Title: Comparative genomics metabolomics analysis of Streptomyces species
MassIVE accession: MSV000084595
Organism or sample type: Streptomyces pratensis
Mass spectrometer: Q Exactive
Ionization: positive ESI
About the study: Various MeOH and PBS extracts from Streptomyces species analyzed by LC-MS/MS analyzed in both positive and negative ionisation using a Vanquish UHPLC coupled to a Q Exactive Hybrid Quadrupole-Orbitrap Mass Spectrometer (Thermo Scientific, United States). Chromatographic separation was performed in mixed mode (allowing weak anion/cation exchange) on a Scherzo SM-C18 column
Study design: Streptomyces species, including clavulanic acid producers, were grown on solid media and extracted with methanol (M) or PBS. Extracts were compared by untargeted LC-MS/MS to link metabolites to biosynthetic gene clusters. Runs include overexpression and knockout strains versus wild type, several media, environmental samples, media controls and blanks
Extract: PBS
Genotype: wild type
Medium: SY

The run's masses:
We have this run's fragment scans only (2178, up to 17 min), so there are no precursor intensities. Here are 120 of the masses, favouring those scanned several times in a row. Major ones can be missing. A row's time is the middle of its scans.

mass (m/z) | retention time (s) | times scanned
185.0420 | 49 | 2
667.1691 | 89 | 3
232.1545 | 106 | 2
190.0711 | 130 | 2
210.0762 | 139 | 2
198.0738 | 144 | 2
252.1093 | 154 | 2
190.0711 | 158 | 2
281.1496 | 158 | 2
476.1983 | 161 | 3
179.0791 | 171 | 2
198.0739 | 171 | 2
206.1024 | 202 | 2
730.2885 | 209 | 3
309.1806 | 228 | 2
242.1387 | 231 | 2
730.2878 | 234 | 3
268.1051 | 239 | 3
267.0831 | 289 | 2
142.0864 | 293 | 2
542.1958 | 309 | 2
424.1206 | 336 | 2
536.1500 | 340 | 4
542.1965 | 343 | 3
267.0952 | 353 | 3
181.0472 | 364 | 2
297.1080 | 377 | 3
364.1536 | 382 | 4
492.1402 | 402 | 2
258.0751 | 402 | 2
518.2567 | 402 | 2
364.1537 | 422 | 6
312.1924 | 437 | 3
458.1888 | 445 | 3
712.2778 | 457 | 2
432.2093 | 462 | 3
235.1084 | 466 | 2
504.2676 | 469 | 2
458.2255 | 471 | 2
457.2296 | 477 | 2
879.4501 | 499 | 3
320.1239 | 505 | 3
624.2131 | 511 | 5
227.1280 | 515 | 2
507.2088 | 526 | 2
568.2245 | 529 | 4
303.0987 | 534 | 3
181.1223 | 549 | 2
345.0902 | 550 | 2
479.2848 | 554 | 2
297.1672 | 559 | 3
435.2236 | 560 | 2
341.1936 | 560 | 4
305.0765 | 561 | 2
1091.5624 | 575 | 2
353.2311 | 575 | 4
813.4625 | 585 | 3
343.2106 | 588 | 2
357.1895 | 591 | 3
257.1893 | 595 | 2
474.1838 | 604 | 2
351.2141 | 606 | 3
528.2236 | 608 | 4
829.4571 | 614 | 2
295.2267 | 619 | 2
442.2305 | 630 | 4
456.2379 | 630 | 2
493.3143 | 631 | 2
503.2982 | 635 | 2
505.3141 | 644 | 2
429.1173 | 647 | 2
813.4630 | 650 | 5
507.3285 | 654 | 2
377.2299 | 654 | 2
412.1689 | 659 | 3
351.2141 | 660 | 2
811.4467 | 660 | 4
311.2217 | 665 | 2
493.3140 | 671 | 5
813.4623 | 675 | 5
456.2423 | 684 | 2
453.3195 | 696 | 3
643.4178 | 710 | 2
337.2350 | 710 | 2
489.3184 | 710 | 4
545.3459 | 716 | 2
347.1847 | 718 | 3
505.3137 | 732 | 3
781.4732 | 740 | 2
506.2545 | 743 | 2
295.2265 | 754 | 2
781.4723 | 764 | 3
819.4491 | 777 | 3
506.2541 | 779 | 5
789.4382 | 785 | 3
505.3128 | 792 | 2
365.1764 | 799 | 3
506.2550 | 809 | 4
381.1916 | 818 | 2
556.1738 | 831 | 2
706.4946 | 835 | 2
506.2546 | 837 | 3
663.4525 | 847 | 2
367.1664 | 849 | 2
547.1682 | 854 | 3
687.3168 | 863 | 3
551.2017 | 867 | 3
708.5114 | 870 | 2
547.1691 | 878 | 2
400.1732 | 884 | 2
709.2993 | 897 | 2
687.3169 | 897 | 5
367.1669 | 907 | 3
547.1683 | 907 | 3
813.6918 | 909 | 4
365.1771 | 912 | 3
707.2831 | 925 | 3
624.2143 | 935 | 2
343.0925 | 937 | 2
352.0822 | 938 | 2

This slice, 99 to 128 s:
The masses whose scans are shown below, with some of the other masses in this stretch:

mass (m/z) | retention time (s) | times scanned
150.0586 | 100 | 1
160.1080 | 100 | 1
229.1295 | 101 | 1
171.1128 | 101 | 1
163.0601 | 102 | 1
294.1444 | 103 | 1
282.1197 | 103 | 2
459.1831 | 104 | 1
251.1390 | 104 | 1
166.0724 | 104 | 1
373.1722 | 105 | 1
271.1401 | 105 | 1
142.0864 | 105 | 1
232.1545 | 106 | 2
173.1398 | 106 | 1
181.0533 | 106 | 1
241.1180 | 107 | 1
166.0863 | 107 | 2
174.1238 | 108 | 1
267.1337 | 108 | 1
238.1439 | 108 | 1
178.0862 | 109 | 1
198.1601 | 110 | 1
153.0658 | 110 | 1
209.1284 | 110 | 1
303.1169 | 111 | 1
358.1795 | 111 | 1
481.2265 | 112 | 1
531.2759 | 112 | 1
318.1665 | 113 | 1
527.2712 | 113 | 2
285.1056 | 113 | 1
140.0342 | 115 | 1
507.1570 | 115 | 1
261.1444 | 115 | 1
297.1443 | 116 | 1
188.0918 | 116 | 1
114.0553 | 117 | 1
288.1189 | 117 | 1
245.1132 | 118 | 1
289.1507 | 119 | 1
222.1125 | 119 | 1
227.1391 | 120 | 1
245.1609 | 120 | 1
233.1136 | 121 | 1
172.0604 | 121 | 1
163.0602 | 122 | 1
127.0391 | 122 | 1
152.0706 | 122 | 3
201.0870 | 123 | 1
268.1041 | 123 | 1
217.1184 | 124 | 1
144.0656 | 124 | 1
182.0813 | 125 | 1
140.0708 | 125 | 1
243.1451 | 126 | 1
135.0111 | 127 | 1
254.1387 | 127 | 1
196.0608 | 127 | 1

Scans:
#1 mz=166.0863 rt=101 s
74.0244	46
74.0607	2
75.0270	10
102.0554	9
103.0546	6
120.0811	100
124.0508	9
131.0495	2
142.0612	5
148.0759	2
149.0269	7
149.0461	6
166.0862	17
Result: Composition C9H12NO2+; not identified further. (p = 1.00). Class: Carboxylic acids and derivatives. May be an in-source fragment.
Peaks:
- 166.0862 C9H12NO2+ (precursor)
- 120.0811 C8H10N+
- 103.0546 C8H7+
- 102.0554 C4H8NO2+
- 74.0244 C2H4NO2+

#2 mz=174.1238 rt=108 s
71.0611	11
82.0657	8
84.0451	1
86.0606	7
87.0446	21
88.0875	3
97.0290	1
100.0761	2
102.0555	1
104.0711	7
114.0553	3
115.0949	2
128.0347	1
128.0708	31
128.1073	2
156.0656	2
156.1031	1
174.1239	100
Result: Composition C7H16N3O2+; not identified further. (p = 0.97). Class: Carboxylic acids and derivatives.
Peaks:
- 174.1239 C7H16N3O2+ (precursor)
- 128.0708 C6H10NO2+
- 114.0553 C5H8NO2+
- 104.0711 C4H10NO2+
- 102.0555 C4H8NO2+
- 100.0761 C5H10NO+
- 88.0875 C3H10N3+
- 87.0446 C4H7O2+
- 86.0606 C4H8NO+
- 84.0451 C4H6NO+
- 82.0657 C5H8N+
- 71.0611 C3H7N2+

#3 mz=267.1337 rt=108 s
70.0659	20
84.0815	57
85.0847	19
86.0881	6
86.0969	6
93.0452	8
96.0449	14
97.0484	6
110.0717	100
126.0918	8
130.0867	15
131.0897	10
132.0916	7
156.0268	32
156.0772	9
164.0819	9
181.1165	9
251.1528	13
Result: By mass alone: 130.0867 C6H12NO2+, 126.0918 C7H12NO+, 110.0717 C5H8N3+, 96.0449 C5H6NO+, 93.0452 C5H5N2+, 86.0969 C5H12N+, 84.0815 C5H10N+. Formula: undetermined. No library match.

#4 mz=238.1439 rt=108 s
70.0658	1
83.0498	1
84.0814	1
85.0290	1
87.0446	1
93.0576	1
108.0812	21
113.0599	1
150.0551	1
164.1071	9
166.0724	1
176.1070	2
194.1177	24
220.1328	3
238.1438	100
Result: Composition C13H20NO3+; not identified further. (p = 0.98).
Peaks:
- 238.1438 C13H20NO3+ (precursor)
- 220.1328 C13H18NO2+
- 194.1177 C11H16NO2+
- 176.1070 C11H14NO+
- 164.1071 C10H14NO+
- 108.0812 C7H10N+
Chance of each structure for C13H19NO3 [M+H]+:
- CC1OCC2C(CC3C(=O)CC2N3C)C1C=O (10%)
- not listed (90%)

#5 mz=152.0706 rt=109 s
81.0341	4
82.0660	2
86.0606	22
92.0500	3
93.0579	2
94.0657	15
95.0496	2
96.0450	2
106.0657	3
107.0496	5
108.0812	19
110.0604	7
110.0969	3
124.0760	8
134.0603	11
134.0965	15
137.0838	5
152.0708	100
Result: Composition C8H10NO2+; not identified further. (p = 1.00).
Peaks:
- 152.0708 C8H10NO2+ (precursor)
- 134.0603 C8H8NO+
- 124.0760 C7H10NO+
- 110.0604 C6H8NO+
- 108.0812 C7H10N+
- 107.0496 C7H7O+
- 106.0657 C7H8N+
- 96.0450 C5H6NO+
- 95.0496 C6H7O+
- 94.0657 C6H8N+
- 92.0500 C6H6N+
- 86.0606 C4H8NO+
- 82.0660 C5H8N+
- 81.0341 C5H5O+

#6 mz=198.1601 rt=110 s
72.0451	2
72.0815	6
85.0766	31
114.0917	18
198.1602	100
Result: Composition C10H20N3O+; not identified further. (p = 0.99).
Peaks:
- 198.1602 C10H20N3O+ (precursor)
- 114.0917 C6H12NO+
- 85.0766 C4H9N2+
- 72.0815 C4H10N+
- 72.0451 C3H6NO+

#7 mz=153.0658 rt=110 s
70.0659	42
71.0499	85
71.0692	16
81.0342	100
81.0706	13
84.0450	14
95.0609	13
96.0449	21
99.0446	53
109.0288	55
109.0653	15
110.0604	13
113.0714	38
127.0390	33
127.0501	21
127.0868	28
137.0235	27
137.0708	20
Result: Composition C7H9N2O2+; not identified further. (p = 0.99).
Peaks:
- 127.0501 C5H7N2O2+
- 110.0604 C6H8NO+
- 109.0288 C6H5O2+
- 99.0446 C5H7O2+
- 96.0449 C5H6NO+
- 95.0609 C5H7N2+
- 84.0450 C4H6NO+
- 81.0706 C6H9+
- 81.0342 C5H5O+
- 71.0499 C4H7O+
- 70.0659 C4H8N+

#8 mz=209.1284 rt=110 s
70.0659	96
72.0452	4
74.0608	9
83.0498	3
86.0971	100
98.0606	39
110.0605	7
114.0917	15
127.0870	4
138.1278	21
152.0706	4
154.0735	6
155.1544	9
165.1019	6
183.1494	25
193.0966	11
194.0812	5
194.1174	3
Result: Composition C11H17N2O2+; not identified further. (p = 0.99). Class: Carboxylic acids and derivatives.
Peaks:
- 193.0966 C10H13N2O2+
- 165.1019 C9H13N2O+
- 138.1278 C9H16N+
- 114.0917 C6H12NO+
- 110.0605 C6H8NO+
- 98.0606 C5H8NO+
- 86.0971 C5H12N+
- 74.0608 C3H8NO+
- 72.0452 C3H6NO+
- 70.0659 C4H8N+

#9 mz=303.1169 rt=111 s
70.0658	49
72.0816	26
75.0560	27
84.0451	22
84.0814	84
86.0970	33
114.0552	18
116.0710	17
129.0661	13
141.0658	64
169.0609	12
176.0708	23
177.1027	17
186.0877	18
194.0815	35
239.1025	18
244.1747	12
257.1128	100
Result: Losses from the precursor: CH2O2 to 257.1128, CH2O2 + H2O to 239.1025. By mass alone: 169.0609 C7H9N2O3+, 141.0658 C6H9N2O2+, 129.0661 C5H9N2O2+, 116.0710 C5H10NO2+, 114.0552 C5H8NO2+, 86.0970 C5H12N+, 84.0814 C5H10N+, 84.0451 C4H6NO+, 75.0560 C2H7N2O+, 70.0658 C4H8N+. Formula: undetermined. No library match.

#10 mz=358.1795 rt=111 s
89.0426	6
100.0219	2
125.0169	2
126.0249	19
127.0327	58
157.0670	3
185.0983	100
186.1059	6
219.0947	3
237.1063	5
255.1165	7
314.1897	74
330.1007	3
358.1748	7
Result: Best ion formula, uncertain: C16H28N3O4S+. (p = 0.61).
Peaks:
- 314.1897 C15H28N3O2S+
- 255.1165 C12H19N2O2S+
- 237.1063 C12H17N2OS+
- 186.1059 C8H16N3S+
- 127.0327 C5H7N2S+
- 126.0249 C5H6N2S+•
- 89.0426 C4H9S+

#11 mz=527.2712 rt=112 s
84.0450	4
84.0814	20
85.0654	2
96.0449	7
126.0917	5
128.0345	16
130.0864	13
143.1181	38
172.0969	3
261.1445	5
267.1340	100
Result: By mass alone: 143.1181 C7H15N2O+, 130.0864 C6H12NO2+, 128.0345 C5H6NO3+, 126.0917 C7H12NO+, 96.0449 C5H6NO+, 84.0814 C5H10N+. Candidate ion formulas, none certain: C24H39N4O9+, score 0.23. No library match.

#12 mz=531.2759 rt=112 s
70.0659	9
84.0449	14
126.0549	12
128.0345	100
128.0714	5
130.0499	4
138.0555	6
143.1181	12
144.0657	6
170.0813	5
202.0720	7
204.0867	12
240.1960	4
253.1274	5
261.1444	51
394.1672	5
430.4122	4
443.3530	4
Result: By mass alone: 144.0657 C6H10NO3+, 143.1181 C7H15N2O+, 138.0555 C7H8NO2+, 128.0345 C5H6NO3+, 126.0549 C6H8NO2+, 84.0449 C4H6NO+. Formula: undetermined. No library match.

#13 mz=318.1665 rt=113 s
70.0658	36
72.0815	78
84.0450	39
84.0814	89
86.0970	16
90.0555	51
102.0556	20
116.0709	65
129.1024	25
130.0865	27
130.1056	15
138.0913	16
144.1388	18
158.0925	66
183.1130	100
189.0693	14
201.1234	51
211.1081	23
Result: Likely formula C13H23N3O6 ([M+H]+, ion C13H24N3O6+). (p = 0.98).
Peaks:
- 211.1081 C10H15N2O3+
- 201.1234 C9H17N2O3+
- 183.1130 C9H15N2O2+
- 158.0925 C6H12N3O2+
- 144.1388 C8H18NO+
- 138.0913 C8H12NO+
- 130.0865 C6H12NO2+
- 129.1024 C6H13N2O+
- 116.0709 C5H10NO2+
- 102.0556 C4H8NO2+
- 90.0555 C3H8NO2+
- 86.0970 C5H12N+
- 84.0814 C5H10N+
- 84.0450 C4H6NO+
- 72.0815 C4H10N+
- 70.0658 C4H8N+

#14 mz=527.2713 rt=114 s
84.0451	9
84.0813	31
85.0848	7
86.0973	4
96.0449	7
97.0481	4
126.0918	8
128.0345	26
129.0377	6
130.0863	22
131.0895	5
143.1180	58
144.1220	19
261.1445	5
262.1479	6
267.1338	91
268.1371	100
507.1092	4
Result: By mass alone: 143.1180 C7H15N2O+, 130.0863 C6H12NO2+, 128.0345 C5H6NO3+, 126.0918 C7H12NO+, 96.0449 C5H6NO+, 84.0813 C5H10N+, 84.0451 C4H6NO+. Formula: undetermined. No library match.

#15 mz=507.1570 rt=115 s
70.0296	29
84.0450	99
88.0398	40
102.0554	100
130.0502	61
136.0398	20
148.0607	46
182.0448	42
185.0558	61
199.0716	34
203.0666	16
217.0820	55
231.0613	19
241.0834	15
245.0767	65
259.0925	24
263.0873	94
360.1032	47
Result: Likely formula C18H26N4O13 ([M+H]+, ion C18H27N4O13+). (p = 0.83).
Peaks:
- 360.1032 C13H18N3O9+
- 263.0873 C9H15N2O7+
- 259.0925 C10H15N2O6+
- 245.0767 C9H13N2O6+
- 231.0613 C8H11N2O6+
- 217.0820 C8H13N2O5+
- 203.0666 C7H11N2O5+
- 199.0716 C8H11N2O4+
- 185.0558 C7H9N2O4+
- 182.0448 C8H8NO4+
- 148.0607 C5H10NO4+
- 136.0398 C7H6NO2+
- 130.0502 C5H8NO3+
- 102.0554 C4H8NO2+
- 88.0398 C3H6NO2+
- 84.0450 C4H6NO+
- 70.0296 C3H4NO+
Chance of each structure for C18H26N4O13 [M+H]+:
- NC(CC(=O)O)C(=O)NC(CCC(=O)O)C(=O)NC(CC(=O)O)C(=O)NC(CCC(=O)O)C(=O)O (in silico) (5%)
- NC(CCC(=O)O)C(=O)NC(CC(=O)O)C(=O)NC(CC(=O)O)C(=O)NC(CCC(=O)O)C(=O)O (in silico) (5%)
- not listed (90%)

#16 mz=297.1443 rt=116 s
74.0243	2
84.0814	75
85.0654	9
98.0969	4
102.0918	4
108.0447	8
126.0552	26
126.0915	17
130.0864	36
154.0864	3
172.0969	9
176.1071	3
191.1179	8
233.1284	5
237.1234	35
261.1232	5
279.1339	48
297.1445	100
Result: Composition C14H21N2O5+; not identified further. (p = 1.00). Class: Carboxylic acids and derivatives.
Peaks:
- 297.1445 C14H21N2O5+ (precursor)
- 279.1339 C14H19N2O4+
- 261.1232 C14H17N2O3+
- 237.1234 C12H17N2O3+
- 233.1284 C13H17N2O2+
- 191.1179 C11H15N2O+
- 172.0969 C8H14NO3+
- 130.0864 C6H12NO2+
- 126.0915 C7H12NO+
- 126.0552 C6H8NO2+
- 108.0447 C6H6NO+
- 102.0918 C5H12NO+
- 98.0969 C6H12N+
- 85.0654 C5H9O+
- 84.0814 C5H10N+
Chance of each structure:
- CC(=O)NC(CCCC[n+]1ccc(CO)c(O)c1)C(=O)O as [M]+ (10%)
- CC(=O)NC(CCCC[n+]1cc(O)cc(CO)c1)C(=O)O as [M]+ (8%)
- CC(=O)NC(CCCC[n+]1cc([O-])ccc1CO)C(=O)O as [M]+ (7%)
- not listed (75%)

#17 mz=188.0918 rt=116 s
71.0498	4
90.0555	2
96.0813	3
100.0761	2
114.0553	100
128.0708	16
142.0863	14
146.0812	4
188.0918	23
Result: Likely formula C8H13NO4 ([M+H]+, ion C8H14NO4+). (p = 0.83).
Peaks:
- 188.0918 C8H14NO4+ (precursor)
- 146.0812 C6H12NO3+
- 142.0863 C7H12NO2+
- 128.0708 C6H10NO2+
- 114.0553 C5H8NO2+

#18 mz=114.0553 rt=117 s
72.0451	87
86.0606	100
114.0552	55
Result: Composition C5H8NO2+; not identified further. (p = 0.99).
Peaks:
- 114.0552 C5H8NO2+ (precursor)
- 86.0606 C4H8NO+
- 72.0451 C3H6NO+

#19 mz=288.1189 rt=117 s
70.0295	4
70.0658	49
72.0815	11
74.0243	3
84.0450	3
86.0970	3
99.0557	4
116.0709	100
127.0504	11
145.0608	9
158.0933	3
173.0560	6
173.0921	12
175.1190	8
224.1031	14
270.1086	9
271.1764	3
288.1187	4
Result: Likely formula C11H17N3O6 ([M+H]+, ion C11H18N3O6+). (p = 0.98).
Peaks:
- 288.1187 C11H18N3O6+ (precursor)
- 270.1086 C11H16N3O5+
- 224.1031 C10H14N3O3+
- 173.0921 C7H13N2O3+
- 173.0560 C6H9N2O4+
- 145.0608 C5H9N2O3+
- 127.0504 C5H7N2O2+
- 116.0709 C5H10NO2+
- 72.0815 C4H10N+
- 70.0658 C4H8N+
Chance of each structure for C11H17N3O6 [M+H]+:
- Asp-Gly-Pro, NC(CC(=O)O)C(=O)NCC(=O)N1CCCC1C(=O)O (27%)
- NC(CC(=O)NCC(=O)N1CCCC1C(=O)O)C(=O)O (in silico) (9%)
- not listed (64%)

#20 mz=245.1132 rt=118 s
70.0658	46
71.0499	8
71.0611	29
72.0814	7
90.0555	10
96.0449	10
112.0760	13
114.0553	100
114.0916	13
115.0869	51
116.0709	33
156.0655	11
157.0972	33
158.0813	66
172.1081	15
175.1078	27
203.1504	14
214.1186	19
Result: Likely formula C10H16N2O5 ([M+H]+, ion C10H17N2O5+). (p = 0.80). Class: Carboxylic acids and derivatives.
Peaks:
- 175.1078 C7H15N2O3+
- 158.0813 C7H12NO3+
- 157.0972 C7H13N2O2+
- 156.0655 C7H10NO3+
- 116.0709 C5H10NO2+
- 115.0869 C5H11N2O+
- 114.0916 C6H12NO+
- 114.0553 C5H8NO2+
- 112.0760 C6H10NO+
- 96.0449 C5H6NO+
- 90.0555 C3H8NO2+
- 72.0814 C4H10N+
- 71.0611 C3H7N2+
- 71.0499 C4H7O+
- 70.0658 C4H8N+

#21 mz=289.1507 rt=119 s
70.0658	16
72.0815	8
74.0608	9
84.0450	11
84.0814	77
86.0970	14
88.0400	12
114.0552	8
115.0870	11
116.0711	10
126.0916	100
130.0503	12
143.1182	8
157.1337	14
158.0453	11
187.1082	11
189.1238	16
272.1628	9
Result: Best ion formula, uncertain: C11H21N4O5+. (p = 0.59). Class: Carboxylic acids and derivatives.
Peaks:
- 189.1238 C8H17N2O3+
- 187.1082 C8H15N2O3+
- 158.0453 C6H8NO4+
- 157.1337 C8H17N2O+
- 143.1182 C7H15N2O+
- 130.0503 C5H8NO3+
- 126.0916 C7H12NO+
- 116.0711 C5H10NO2+
- 115.0870 C5H11N2O+
- 114.0552 C5H8NO2+
- 88.0400 C3H6NO2+
- 86.0970 C5H12N+
- 84.0814 C5H10N+
- 84.0450 C4H6NO+
- 74.0608 C3H8NO+
- 72.0815 C4H10N+
- 70.0658 C4H8N+

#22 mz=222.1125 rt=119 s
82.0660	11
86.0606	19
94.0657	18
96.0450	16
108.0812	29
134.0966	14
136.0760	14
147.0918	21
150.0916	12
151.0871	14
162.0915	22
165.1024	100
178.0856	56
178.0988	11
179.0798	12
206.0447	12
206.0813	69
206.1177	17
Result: Likely formula C12H15NO3 ([M+H]+, ion C12H16NO3+). (p = 0.83).
Peaks:
- 206.0813 C11H12NO3+
- 178.0988 C11H14O2+•
- 178.0856 C10H12NO2+
- 162.0915 C10H12NO+
- 150.0916 C9H12NO+
- 136.0760 C8H10NO+
- 134.0966 C9H12N+
- 108.0812 C7H10N+
- 96.0450 C5H6NO+
- 94.0657 C6H8N+
- 86.0606 C4H8NO+
- 82.0660 C5H8N+

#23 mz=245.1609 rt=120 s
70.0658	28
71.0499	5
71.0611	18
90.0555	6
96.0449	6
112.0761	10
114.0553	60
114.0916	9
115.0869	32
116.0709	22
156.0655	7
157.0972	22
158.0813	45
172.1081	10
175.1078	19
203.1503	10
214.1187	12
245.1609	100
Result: Likely formula C10H20N4O3 ([M+H]+, ion C10H21N4O3+). (p = 0.94). Class: Carboxylic acids and derivatives.
Peaks:
- 245.1609 C10H21N4O3+ (precursor)
- 214.1187 C9H16N3O3+
- 203.1503 C8H19N4O2+
- 175.1078 C7H15N2O3+
- 172.1081 C7H14N3O2+
- 158.0813 C7H12NO3+
- 157.0972 C7H13N2O2+
- 156.0655 C7H10NO3+
- 116.0709 C5H10NO2+
- 115.0869 C5H11N2O+
- 114.0916 C6H12NO+
- 114.0553 C5H8NO2+
- 112.0761 C6H10NO+
- 96.0449 C5H6NO+
- 90.0555 C3H8NO2+
- 71.0611 C3H7N2+
- 71.0499 C4H7O+
- 70.0658 C4H8N+
Chance of each structure for C10H20N4O3 [M+H]+:
- CN=C(NC)NCCCC(NC(C)=O)C(=O)O (in silico) (23%)
- not listed (77%)

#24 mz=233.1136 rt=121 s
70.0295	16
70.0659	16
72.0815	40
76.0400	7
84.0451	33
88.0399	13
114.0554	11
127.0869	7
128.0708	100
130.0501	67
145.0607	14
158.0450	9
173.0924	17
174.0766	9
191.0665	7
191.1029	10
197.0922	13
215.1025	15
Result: Likely formula C9H16N2O5 ([M+H]+, ion C9H17N2O5+). (p = 0.97).
Peaks:
- 215.1025 C9H15N2O4+
- 197.0922 C9H13N2O3+
- 191.1029 C7H15N2O4+
- 191.0665 C6H11N2O5+
- 174.0766 C7H12NO4+
- 173.0924 C7H13N2O3+
- 158.0450 C6H8NO4+
- 145.0607 C5H9N2O3+
- 130.0501 C5H8NO3+
- 128.0708 C6H10NO2+
- 127.0869 C6H11N2O+
- 114.0554 C5H8NO2+
- 88.0399 C3H6NO2+
- 84.0451 C4H6NO+
- 76.0400 C2H6NO2+
- 72.0815 C4H10N+
- 70.0659 C4H8N+
- 70.0295 C3H4NO+

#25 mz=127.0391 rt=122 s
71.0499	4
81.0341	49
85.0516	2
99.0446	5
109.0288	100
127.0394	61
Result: Composition C6H7O3+; not identified further. (p = 1.00).
Peaks:
- 127.0394 C6H7O3+ (precursor)
- 109.0288 C6H5O2+
- 99.0446 C5H7O2+
- 81.0341 C5H5O+
- 71.0499 C4H7O+

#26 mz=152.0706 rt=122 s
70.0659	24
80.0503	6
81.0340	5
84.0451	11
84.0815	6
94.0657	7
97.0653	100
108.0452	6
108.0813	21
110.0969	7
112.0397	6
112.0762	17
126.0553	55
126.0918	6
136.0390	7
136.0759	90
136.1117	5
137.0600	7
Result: Composition C8H10NO2+; not identified further. (p = 1.00).
Peaks:
- 136.0390 C7H6NO2+
- 126.0553 C6H8NO2+
- 112.0397 C5H6NO2+
- 108.0813 C7H10N+
- 108.0452 C6H6NO+
- 97.0653 C6H9O+
- 94.0657 C6H8N+
- 84.0451 C4H6NO+
- 81.0340 C5H5O+
- 80.0503 C5H6N+
- 70.0659 C4H8N+

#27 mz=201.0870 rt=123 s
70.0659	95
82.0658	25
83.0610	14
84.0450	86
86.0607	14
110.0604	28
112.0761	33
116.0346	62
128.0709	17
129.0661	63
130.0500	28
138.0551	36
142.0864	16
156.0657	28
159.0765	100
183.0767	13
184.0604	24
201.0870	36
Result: Composition C8H13N2O4+; not identified further. (p = 0.99).
Peaks:
- 201.0870 C8H13N2O4+ (precursor)
- 184.0604 C8H10NO4+
- 183.0767 C8H11N2O3+
- 159.0765 C6H11N2O3+
- 156.0657 C7H10NO3+
- 142.0864 C7H12NO2+
- 138.0551 C7H8NO2+
- 130.0500 C5H8NO3+
- 129.0661 C5H9N2O2+
- 128.0709 C6H10NO2+
- 116.0346 C4H6NO3+
- 112.0761 C6H10NO+
- 110.0604 C6H8NO+
- 86.0607 C4H8NO+
- 84.0450 C4H6NO+
- 83.0610 C4H7N2+
- 82.0658 C5H8N+
- 70.0659 C4H8N+

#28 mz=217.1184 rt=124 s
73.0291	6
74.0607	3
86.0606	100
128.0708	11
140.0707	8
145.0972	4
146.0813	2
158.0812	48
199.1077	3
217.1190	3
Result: Likely formula C9H16N2O4 ([M+H]+, ion C9H17N2O4+). (p = 0.89). Class: Carboxylic acids and derivatives.
Peaks:
- 217.1190 C9H17N2O4+ (precursor)
- 158.0812 C7H12NO3+
- 140.0707 C7H10NO2+
- 128.0708 C6H10NO2+
- 86.0606 C4H8NO+
- 73.0291 C3H5O2+

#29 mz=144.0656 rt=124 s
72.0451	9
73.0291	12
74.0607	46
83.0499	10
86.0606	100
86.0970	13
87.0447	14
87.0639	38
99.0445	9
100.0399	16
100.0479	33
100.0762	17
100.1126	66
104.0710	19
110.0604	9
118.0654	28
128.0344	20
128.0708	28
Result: Composition C6H10NO3+; not identified further. (p = 0.97).
Peaks:
- 128.0344 C5H6NO3+
- 100.0762 C5H10NO+
- 100.0399 C4H6NO2+
- 99.0445 C5H7O2+
- 87.0447 C4H7O2+
- 86.0606 C4H8NO+
- 83.0499 C5H7O+
- 74.0607 C3H8NO+
- 73.0291 C3H5O2+
- 72.0451 C3H6NO+

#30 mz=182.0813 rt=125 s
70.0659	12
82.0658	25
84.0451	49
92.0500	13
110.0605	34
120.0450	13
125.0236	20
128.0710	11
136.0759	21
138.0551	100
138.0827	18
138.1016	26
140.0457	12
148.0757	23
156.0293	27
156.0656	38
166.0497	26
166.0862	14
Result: Composition C9H12NO3+; not identified further. (p = 0.98).
Peaks:
- 166.0497 C8H8NO3+
- 156.0656 C7H10NO3+
- 138.0551 C7H8NO2+
- 136.0759 C8H10NO+
- 128.0710 C6H10NO2+
- 125.0236 C6H5O3+
- 120.0450 C7H6NO+
- 110.0605 C6H8NO+
- 92.0500 C6H6N+
- 84.0451 C4H6NO+
- 82.0658 C5H8N+
- 70.0659 C4H8N+

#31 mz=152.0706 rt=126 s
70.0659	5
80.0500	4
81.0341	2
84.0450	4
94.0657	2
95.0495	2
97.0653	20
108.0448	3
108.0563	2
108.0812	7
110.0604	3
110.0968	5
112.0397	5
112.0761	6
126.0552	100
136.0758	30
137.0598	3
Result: Composition C8H10NO2+; not identified further. (p = 1.00).
Peaks:
- 126.0552 C6H8NO2+
- 112.0397 C5H6NO2+
- 108.0812 C7H10N+
- 97.0653 C6H9O+
- 80.0500 C5H6N+
- 70.0659 C4H8N+

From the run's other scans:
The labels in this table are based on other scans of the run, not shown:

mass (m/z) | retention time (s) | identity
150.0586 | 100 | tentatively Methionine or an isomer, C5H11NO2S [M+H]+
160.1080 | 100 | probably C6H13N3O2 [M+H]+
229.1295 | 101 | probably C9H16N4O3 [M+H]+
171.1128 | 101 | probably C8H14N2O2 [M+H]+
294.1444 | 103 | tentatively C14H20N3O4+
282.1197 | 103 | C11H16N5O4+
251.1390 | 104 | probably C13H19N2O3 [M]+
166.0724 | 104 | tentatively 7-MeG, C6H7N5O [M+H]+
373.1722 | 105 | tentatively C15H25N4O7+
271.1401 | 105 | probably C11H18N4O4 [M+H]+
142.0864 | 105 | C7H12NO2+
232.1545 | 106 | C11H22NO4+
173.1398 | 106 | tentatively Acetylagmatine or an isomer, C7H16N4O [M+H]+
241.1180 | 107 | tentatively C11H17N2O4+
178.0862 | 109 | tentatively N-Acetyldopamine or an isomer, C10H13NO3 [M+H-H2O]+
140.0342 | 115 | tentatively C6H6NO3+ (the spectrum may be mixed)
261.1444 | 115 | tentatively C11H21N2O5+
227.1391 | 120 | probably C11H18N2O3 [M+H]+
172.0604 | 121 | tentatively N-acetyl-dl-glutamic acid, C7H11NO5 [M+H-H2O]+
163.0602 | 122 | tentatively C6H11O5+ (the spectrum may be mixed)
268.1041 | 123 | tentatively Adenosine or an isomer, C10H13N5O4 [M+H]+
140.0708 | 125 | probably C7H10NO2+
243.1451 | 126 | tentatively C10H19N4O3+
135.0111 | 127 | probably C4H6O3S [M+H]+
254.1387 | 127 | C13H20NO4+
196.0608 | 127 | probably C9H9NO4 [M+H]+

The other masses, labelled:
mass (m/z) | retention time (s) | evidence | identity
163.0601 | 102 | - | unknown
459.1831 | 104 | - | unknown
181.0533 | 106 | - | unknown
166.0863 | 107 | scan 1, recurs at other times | C9H12NO2+ (perhaps background, or a peak's tail)
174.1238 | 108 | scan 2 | C7H16N3O2+
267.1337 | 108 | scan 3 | unknown
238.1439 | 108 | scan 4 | C13H20NO3+
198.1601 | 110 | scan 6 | C10H20N3O+
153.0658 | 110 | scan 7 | C7H9N2O2+
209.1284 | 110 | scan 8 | C11H17N2O2+
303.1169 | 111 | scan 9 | unknown
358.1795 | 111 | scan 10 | tentatively C16H28N3O4S+
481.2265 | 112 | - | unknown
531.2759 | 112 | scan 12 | unknown
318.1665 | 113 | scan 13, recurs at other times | probably C13H23N3O6 [M+H]+ (perhaps background, or a peak's tail)
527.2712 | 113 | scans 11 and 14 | unknown
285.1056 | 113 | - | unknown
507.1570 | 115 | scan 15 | probably C18H26N4O13 [M+H]+
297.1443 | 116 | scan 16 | C14H21N2O5+
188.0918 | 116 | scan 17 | probably C8H13NO4 [M+H]+
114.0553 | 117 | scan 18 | C5H8NO2+
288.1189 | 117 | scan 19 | probably C11H17N3O6 [M+H]+
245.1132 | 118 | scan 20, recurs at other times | probably C10H16N2O5 [M+H]+ (perhaps background, or a peak's tail)
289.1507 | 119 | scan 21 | tentatively C11H21N4O5+
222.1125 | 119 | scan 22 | probably C12H15NO3 [M+H]+
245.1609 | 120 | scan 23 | probably C10H20N4O3 [M+H]+
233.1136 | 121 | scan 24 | probably C9H16N2O5 [M+H]+
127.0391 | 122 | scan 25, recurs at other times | C6H7O3+ (perhaps background, or a peak's tail)
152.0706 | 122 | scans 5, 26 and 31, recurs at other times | C8H10NO2+ (perhaps background, or a peak's tail)
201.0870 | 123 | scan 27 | C8H13N2O4+
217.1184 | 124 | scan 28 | probably C9H16N2O4 [M+H]+
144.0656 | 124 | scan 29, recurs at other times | C6H10NO3+ (perhaps background, or a peak's tail)
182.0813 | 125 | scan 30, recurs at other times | C9H12NO3+ (perhaps background, or a peak's tail)